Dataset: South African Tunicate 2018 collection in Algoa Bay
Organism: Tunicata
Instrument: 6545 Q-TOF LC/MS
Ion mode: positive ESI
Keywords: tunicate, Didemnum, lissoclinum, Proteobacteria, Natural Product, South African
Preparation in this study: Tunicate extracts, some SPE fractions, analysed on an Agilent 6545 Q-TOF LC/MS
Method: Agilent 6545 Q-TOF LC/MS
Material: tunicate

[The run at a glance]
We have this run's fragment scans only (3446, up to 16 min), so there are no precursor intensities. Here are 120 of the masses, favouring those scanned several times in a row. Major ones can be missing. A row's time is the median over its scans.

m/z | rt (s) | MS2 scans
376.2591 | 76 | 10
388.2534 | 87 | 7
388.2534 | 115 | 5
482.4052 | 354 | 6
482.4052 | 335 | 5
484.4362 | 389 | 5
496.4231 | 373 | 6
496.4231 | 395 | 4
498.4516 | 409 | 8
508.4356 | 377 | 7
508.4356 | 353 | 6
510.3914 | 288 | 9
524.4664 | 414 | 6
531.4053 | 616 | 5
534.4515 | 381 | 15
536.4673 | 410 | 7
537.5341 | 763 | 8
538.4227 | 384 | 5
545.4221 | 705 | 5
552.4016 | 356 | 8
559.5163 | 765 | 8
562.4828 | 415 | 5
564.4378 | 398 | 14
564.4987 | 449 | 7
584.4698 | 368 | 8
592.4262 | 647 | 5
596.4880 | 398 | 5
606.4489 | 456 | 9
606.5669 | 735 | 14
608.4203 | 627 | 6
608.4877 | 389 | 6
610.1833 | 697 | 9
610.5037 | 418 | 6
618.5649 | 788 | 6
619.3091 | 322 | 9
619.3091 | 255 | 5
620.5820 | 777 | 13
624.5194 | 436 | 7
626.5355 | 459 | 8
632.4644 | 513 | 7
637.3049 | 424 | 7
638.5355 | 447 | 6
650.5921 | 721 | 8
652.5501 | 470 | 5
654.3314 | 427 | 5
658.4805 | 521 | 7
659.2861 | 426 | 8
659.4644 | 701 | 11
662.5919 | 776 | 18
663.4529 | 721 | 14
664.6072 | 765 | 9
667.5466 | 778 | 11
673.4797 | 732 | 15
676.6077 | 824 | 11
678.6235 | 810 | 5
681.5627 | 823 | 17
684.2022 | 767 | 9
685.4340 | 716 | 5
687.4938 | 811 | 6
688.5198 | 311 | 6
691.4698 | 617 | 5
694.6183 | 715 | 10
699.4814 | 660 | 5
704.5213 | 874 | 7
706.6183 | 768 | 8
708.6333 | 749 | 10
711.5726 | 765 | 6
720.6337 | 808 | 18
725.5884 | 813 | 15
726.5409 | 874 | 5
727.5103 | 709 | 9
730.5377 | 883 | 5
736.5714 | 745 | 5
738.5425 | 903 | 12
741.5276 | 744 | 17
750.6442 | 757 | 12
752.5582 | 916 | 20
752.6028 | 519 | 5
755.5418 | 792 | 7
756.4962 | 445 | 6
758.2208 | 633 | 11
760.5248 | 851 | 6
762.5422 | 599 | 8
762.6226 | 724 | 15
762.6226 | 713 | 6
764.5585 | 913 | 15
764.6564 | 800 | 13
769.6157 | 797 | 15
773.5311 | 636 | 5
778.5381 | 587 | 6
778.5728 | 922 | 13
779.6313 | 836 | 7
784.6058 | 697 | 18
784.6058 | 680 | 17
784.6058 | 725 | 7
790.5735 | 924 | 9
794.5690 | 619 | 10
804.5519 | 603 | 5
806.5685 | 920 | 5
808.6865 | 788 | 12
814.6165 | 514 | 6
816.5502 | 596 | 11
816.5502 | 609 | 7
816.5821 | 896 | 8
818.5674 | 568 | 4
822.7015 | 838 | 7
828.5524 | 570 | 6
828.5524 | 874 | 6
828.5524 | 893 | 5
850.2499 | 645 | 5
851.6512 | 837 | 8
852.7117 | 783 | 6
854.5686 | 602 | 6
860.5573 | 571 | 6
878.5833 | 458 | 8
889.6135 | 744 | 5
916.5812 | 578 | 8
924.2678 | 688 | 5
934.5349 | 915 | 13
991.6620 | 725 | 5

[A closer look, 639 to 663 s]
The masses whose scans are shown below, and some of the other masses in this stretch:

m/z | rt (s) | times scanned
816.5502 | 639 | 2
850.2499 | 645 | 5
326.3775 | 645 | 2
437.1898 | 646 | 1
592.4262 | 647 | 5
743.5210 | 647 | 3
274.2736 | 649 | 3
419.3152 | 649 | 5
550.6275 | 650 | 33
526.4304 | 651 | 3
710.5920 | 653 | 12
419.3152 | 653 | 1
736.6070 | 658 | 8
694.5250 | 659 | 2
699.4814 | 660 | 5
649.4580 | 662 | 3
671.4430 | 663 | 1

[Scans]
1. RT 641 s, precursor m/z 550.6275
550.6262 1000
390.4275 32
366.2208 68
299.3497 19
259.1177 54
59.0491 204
Composition C38H80N+; not identified further. A better scan would help confirm this.

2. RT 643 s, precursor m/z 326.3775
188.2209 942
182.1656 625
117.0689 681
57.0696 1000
Ion formula probably C22H48N+.

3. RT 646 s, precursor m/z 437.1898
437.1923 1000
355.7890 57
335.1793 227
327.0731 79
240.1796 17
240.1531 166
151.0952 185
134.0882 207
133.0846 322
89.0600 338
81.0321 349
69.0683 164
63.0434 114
Small ions: 89.0600 C4H9O2+, 63.0434 C2H7O2+. Often a marker: 89.0600 (polyethylene glycol unit); isomers are possible.

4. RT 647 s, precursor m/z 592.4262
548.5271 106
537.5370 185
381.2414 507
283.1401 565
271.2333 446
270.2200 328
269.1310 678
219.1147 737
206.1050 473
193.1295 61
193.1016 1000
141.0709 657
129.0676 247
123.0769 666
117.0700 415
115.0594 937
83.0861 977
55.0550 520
Small ions: 117.0700 C9H9+, 83.0861 C6H11+, 55.0550 C4H7+.

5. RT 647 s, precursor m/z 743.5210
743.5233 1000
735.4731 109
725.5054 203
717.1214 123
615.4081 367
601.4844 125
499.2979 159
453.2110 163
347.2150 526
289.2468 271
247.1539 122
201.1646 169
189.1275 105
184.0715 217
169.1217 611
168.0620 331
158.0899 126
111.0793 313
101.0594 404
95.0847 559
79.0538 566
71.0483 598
Small ions: 95.0847 C7H11+, 79.0538 C6H7+.

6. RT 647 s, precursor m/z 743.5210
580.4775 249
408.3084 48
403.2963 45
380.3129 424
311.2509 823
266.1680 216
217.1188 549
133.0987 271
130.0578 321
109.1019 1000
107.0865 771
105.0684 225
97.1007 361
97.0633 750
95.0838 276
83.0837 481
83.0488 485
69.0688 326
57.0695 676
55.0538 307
Small ions: 109.1019 C8H13+, 97.1007 C7H13+, 57.0695 C4H9+, 55.0538 C4H7+.

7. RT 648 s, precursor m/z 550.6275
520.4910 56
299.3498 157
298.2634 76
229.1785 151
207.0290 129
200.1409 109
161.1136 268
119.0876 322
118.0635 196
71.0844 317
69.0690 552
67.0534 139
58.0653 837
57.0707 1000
Ion formula probably C38H80N+. Confidence 0.72.
Annotated peaks: 69.0690 C5H9+ | 58.0653 C3H8N+ | 57.0707 C4H9+

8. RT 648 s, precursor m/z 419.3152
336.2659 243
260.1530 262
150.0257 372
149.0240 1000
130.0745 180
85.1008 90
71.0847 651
Small ions: 85.1008 C6H13+, 71.0847 C5H11+.

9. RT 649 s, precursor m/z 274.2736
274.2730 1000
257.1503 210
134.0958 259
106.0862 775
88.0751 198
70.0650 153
[M+H]+ of C16H35NO2; a weak lead is Lauryldiethanolamine, CCCCCCCCCCCCN(CCO)CCO or something close to it. Confidence 0.55.
Annotated peaks: 274.2730 C16H36NO2+ (precursor) | 106.0862 C4H12NO2+ | 88.0751 C4H10NO+ | 70.0650 C4H8N+

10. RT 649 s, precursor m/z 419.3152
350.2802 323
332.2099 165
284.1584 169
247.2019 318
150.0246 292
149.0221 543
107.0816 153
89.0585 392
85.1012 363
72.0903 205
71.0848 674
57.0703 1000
Composition C26H43O4+; not identified further. A better scan would help confirm this. Confidence 0.98.
Annotated peaks: 350.2802 C22H38O3+• | 85.1012 C6H13+ | 71.0848 C5H11+ | 57.0703 C4H9+
Structure candidates for C26H42O4 [M+H]+, most likely first: 0.23 Diisononyl phthalate, CC(C)CCCCCCOC(=O)c1ccccc1C(=O)OCCCCCCC(C)C | 0.04 Bis(3,5,5-trimethylhexyl) phthalate, CC(CCOC(=O)c1ccccc1C(=O)OCCC(C)CC(C)(C)C)CC(C)(C)C | 0.03 2-octadecoxycarbonylbenzoic acid, CCCCCCCCCCCCCCCCCCOC(=O)c1ccccc1C(=O)O | 0.70 not listed

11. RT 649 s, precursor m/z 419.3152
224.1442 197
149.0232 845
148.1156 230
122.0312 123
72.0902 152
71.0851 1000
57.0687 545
[M+H]+ of C26H42O4; a weak lead is Diisononyl phthalate, CC(C)CCCCCCOC(=O)c1ccccc1C(=O)OCCCCCCC(C)C or something close to it. A better scan would help confirm this. Confidence 0.65.
Annotated peaks: 149.0232 C8H5O3+ | 71.0851 C5H11+
Structure candidates for C26H42O4 [M+H]+, most likely first: 0.34 Diisononyl phthalate, CC(C)CCCCCCOC(=O)c1ccccc1C(=O)OCCCCCCC(C)C | 0.08 Bis(3,5,5-trimethylhexyl) phthalate, CC(CCOC(=O)c1ccccc1C(=O)OCCC(C)CC(C)(C)C)CC(C)(C)C | 0.06 CC(C)CCCCCCCOC(=O)c1ccccc1C(=O)OCCCCCC(C)C | 0.03 Dinonyl phthalate, CCCCCCCCCOC(=O)c1ccccc1C(=O)OCCCCCCCCC | 0.03 bis(2,6-dimethylheptyl) benzene-1,2-dicarboxylate, CC(C)CCCC(C)COC(=O)c1ccccc1C(=O)OCC(C)CCCC(C)C | 0.46 not listed

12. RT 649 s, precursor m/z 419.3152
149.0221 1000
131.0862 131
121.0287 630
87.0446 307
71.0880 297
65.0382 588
Composition C26H43O4+; not identified further. Confidence 0.99.
Annotated peaks: 131.0862 C10H11+ | 121.0287 C7H5O2+ | 87.0446 C4H7O2+ | 65.0382 C5H5+

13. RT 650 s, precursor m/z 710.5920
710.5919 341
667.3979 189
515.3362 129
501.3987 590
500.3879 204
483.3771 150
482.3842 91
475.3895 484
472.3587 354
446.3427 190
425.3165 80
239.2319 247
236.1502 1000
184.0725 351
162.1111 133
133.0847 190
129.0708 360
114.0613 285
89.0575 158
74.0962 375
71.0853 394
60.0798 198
Small ions: 74.0962 C4H12N+, 71.0853 C5H11+.

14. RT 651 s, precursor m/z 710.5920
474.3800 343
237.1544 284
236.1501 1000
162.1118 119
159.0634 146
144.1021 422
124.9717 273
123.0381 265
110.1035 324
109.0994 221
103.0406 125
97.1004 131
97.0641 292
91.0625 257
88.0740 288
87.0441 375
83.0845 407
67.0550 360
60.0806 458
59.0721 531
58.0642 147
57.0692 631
DGTS or DGTA betaine lipid; DGTS 32:1; C42H79NO7; [M+H]+.
Annotated peaks: 474.3800 C26H52NO6+ | 236.1501 C10H22NO5+ | 162.1118 C7H16NO3+ | 144.1021 C7H14NO2+ | 103.0406 C7H5N+• | 97.1004 C7H13+ | 97.0641 C6H9O+ | 87.0441 C4H7O2+ | 83.0845 C6H11+ | 67.0550 C5H7+ | 58.0642 C3H8N+ | 57.0692 C4H9+

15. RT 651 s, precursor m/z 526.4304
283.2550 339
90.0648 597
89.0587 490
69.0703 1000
Ion C27H60NO8+, likely [M+NH4]+ of C27H56O8; structure open. A better scan would help confirm this. Confidence 0.91.
Annotated peaks: 69.0703 C5H9+
Structure candidates for C27H56O8 [M+NH4]+, most likely first: 0.17 CCCCCCCCCCCCCOCCOCCOCCOCCOCCOCCOCCO | 0.09 CCCCCCCCCCCC(C)OCCOCCOCCOCCOCCOCCOCCO (in silico) | 0.74 not listed

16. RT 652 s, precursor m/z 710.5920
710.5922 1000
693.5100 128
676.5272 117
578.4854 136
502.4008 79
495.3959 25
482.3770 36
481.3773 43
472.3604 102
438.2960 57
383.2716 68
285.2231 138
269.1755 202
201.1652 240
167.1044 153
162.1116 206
Ion formula probably C42H80NO7+. A better scan would help confirm this.

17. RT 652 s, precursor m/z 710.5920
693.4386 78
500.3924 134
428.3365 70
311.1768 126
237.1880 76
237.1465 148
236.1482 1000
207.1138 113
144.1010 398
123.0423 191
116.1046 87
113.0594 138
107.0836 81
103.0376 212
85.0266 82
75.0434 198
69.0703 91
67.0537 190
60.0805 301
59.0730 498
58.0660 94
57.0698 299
[M+H]+ of DGTS 32:1, C42H79NO7 (rule-based lipid annotation).
Annotated peaks: 500.3924 C28H54NO6+ | 428.3365 C24H46NO5+ | 236.1482 C10H22NO5+ | 144.1010 C7H14NO2+ | 113.0594 C6H9O2+ | 75.0434 C3H7O2+ | 69.0703 C5H9+ | 67.0537 C5H7+ | 58.0660 C3H8N+ | 57.0698 C4H9+

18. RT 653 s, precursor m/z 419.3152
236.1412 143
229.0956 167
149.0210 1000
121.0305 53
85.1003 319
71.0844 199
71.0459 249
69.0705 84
Composition C26H43O4+; not identified further. A better scan would help confirm this. Much of the strong signal is not assigned to this ion.

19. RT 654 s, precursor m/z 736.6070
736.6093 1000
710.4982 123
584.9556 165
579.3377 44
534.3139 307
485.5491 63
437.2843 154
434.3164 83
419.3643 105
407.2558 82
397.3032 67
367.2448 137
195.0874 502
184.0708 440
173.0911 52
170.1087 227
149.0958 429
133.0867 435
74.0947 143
Small ions: 173.0911 C7H13N2O3+, 133.0867 C6H13O3+. Often a marker: 133.0867 (polyethylene glycol unit); isomers are possible.

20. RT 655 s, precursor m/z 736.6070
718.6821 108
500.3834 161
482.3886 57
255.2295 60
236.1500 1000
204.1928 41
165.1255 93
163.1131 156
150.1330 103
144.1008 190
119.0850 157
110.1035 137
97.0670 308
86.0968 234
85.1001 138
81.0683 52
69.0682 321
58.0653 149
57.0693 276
[M+H]+ of DGTS 34:2, C44H81NO7 (rule-based lipid annotation).
Annotated peaks: 236.1500 C10H22NO5+ | 119.0850 C9H11+ | 58.0653 C3H8N+ | 57.0693 C4H9+

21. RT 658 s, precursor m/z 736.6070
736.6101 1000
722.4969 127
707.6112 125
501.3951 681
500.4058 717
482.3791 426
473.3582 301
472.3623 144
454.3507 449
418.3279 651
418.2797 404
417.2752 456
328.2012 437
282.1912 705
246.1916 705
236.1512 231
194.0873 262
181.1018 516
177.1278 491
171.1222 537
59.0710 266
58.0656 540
Ion formula probably C44H82NO7+. A better scan would help confirm this.

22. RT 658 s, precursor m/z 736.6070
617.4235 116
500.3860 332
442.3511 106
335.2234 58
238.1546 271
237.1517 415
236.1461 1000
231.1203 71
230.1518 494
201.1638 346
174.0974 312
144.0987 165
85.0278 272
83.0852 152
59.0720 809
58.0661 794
Ion formula probably C44H82NO7+. A better scan would help confirm this.

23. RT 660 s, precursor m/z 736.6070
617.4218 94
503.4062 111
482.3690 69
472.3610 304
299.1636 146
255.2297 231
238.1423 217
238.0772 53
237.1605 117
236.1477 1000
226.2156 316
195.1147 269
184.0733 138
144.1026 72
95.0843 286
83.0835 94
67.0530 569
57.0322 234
DGTS or DGTA betaine lipid; DGTS 34:2; C44H81NO7; [M+H]+. Sum composition; the individual chains are not resolved.
Annotated peaks: 472.3610 C26H50NO6+ | 299.1636 C19H23O3+ | 238.1423 C13H20NO3+ | 226.2156 C14H28NO+ | 144.1026 C7H14NO2+

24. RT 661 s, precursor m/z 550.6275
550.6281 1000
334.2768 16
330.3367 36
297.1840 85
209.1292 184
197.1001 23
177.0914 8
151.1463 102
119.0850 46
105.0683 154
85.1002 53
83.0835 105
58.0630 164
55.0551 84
Ion formula probably C38H80N+. A better scan would help confirm this.

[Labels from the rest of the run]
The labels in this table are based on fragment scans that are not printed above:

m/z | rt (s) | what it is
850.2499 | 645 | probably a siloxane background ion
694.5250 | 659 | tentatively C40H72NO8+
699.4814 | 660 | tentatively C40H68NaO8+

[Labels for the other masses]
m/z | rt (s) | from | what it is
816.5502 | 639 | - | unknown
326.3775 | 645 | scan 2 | tentatively C22H48N+
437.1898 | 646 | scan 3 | unknown
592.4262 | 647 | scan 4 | unknown
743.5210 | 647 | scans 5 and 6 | unknown
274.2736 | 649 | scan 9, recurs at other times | tentatively Lauryldiethanolamine or an isomer, C16H35NO2 [M+H]+, usually a lab contaminant (perhaps background, or a peak's tail)
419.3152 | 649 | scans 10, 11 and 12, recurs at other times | tentatively Diisononyl phthalate or an isomer, C26H42O4 [M+H]+, usually a lab contaminant (perhaps background, or a peak's tail)
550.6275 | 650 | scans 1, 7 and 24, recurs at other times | probably C38H80N+ (perhaps background, or a peak's tail)
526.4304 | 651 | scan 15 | probably C27H56O8 [M+NH4]+
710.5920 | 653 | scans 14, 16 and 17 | DGTS 32:1, C42H79NO7 [M+H]+
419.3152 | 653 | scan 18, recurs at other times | probably C26H43O4+ (the spectrum may be mixed) (perhaps background, or a peak's tail)
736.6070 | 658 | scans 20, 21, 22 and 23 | DGTS 34:2, C44H81NO7 [M+H]+
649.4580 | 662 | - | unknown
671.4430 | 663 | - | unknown